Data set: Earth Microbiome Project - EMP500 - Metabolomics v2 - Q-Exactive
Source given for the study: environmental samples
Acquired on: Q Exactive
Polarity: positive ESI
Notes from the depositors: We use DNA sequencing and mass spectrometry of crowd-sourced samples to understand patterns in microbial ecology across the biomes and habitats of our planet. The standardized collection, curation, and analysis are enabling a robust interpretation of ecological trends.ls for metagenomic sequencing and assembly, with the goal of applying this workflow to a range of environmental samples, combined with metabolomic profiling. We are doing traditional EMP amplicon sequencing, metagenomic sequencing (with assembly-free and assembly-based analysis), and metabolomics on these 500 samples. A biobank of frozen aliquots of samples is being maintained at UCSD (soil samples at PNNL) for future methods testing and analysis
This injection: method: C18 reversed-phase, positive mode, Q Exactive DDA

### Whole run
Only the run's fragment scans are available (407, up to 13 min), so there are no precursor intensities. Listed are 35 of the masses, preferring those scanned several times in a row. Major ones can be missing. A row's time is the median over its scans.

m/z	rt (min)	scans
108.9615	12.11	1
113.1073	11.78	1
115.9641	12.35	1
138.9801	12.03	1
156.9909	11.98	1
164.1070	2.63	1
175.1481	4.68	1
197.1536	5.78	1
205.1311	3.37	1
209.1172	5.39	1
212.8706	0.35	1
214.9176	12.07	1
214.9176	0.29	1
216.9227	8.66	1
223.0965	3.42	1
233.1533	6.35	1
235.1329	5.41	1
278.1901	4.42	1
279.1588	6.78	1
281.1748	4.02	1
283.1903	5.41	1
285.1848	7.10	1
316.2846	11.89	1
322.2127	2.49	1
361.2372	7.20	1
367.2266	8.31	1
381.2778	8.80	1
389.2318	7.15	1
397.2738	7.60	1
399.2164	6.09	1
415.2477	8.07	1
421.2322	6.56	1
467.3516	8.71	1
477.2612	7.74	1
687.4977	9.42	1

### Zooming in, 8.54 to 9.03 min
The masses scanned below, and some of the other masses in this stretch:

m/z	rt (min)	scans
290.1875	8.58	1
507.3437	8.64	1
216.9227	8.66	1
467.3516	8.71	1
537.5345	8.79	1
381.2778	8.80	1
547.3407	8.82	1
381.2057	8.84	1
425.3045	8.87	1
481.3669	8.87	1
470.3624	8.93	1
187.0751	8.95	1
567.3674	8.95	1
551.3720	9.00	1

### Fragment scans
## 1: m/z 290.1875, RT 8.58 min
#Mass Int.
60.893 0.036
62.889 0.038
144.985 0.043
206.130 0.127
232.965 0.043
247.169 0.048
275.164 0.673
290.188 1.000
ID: Tentative formulas, best first: C14H29NO3P+ 0.30.

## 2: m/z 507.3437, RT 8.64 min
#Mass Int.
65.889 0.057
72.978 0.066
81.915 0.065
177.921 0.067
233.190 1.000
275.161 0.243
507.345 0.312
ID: Tentative formulas, best first: C28H47N2O6+ 0.08.

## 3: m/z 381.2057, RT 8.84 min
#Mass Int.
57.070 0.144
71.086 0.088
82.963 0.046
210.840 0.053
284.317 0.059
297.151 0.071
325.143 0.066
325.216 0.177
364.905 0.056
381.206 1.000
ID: Neutral losses: C4H8 to 325.143. Ion formula probably C24H29O4+. Estimated probability 0.75.

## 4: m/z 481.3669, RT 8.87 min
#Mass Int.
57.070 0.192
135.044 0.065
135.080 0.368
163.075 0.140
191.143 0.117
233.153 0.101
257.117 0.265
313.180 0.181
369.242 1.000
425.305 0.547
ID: Ion formula probably C32H49O3+. Estimated probability 0.69.

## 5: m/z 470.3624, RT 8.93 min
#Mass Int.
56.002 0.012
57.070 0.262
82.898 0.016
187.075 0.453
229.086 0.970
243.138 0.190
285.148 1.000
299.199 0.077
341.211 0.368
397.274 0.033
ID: C30H48NO3+; most likely C30H44O3 as [M+NH4]+. No structure assigned. Estimated probability 0.92.

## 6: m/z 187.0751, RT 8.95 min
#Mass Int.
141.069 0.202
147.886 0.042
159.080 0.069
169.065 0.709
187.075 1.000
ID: C12H11O2+; most likely C12H10O2 as [M+H]+. No structure assigned. Estimated probability 0.96.
Chance of each structure for C12H10O2 [M+H]+:
4-Phenoxyphenol, Oc1ccc(Oc2ccccc2)cc1: 0.36
2,2'-Biphenol, Oc1ccccc1-c1ccccc1O: 0.03
other: 0.61

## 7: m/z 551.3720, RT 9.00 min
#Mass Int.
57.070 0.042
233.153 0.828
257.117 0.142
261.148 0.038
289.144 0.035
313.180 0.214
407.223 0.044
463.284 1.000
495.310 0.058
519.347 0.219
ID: C35H51O5+; most likely C35H50O5 as [M+H]+. No structure assigned. Estimated probability 0.71.

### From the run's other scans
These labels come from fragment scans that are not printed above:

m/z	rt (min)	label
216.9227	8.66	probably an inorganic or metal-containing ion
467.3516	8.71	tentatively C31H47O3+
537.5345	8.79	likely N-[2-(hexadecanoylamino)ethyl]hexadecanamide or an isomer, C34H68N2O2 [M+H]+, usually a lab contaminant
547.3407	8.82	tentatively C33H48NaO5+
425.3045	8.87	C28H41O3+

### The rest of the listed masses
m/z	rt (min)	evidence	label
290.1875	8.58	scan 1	no label
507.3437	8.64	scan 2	no label
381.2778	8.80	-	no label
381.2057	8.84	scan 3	tentatively C24H29O4+
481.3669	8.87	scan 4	tentatively C32H49O3+
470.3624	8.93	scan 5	probably C30H44O3 [M+NH4]+
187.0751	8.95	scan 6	probably C12H10O2 [M+H]+
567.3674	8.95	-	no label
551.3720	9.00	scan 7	probably C35H50O5 [M+H]+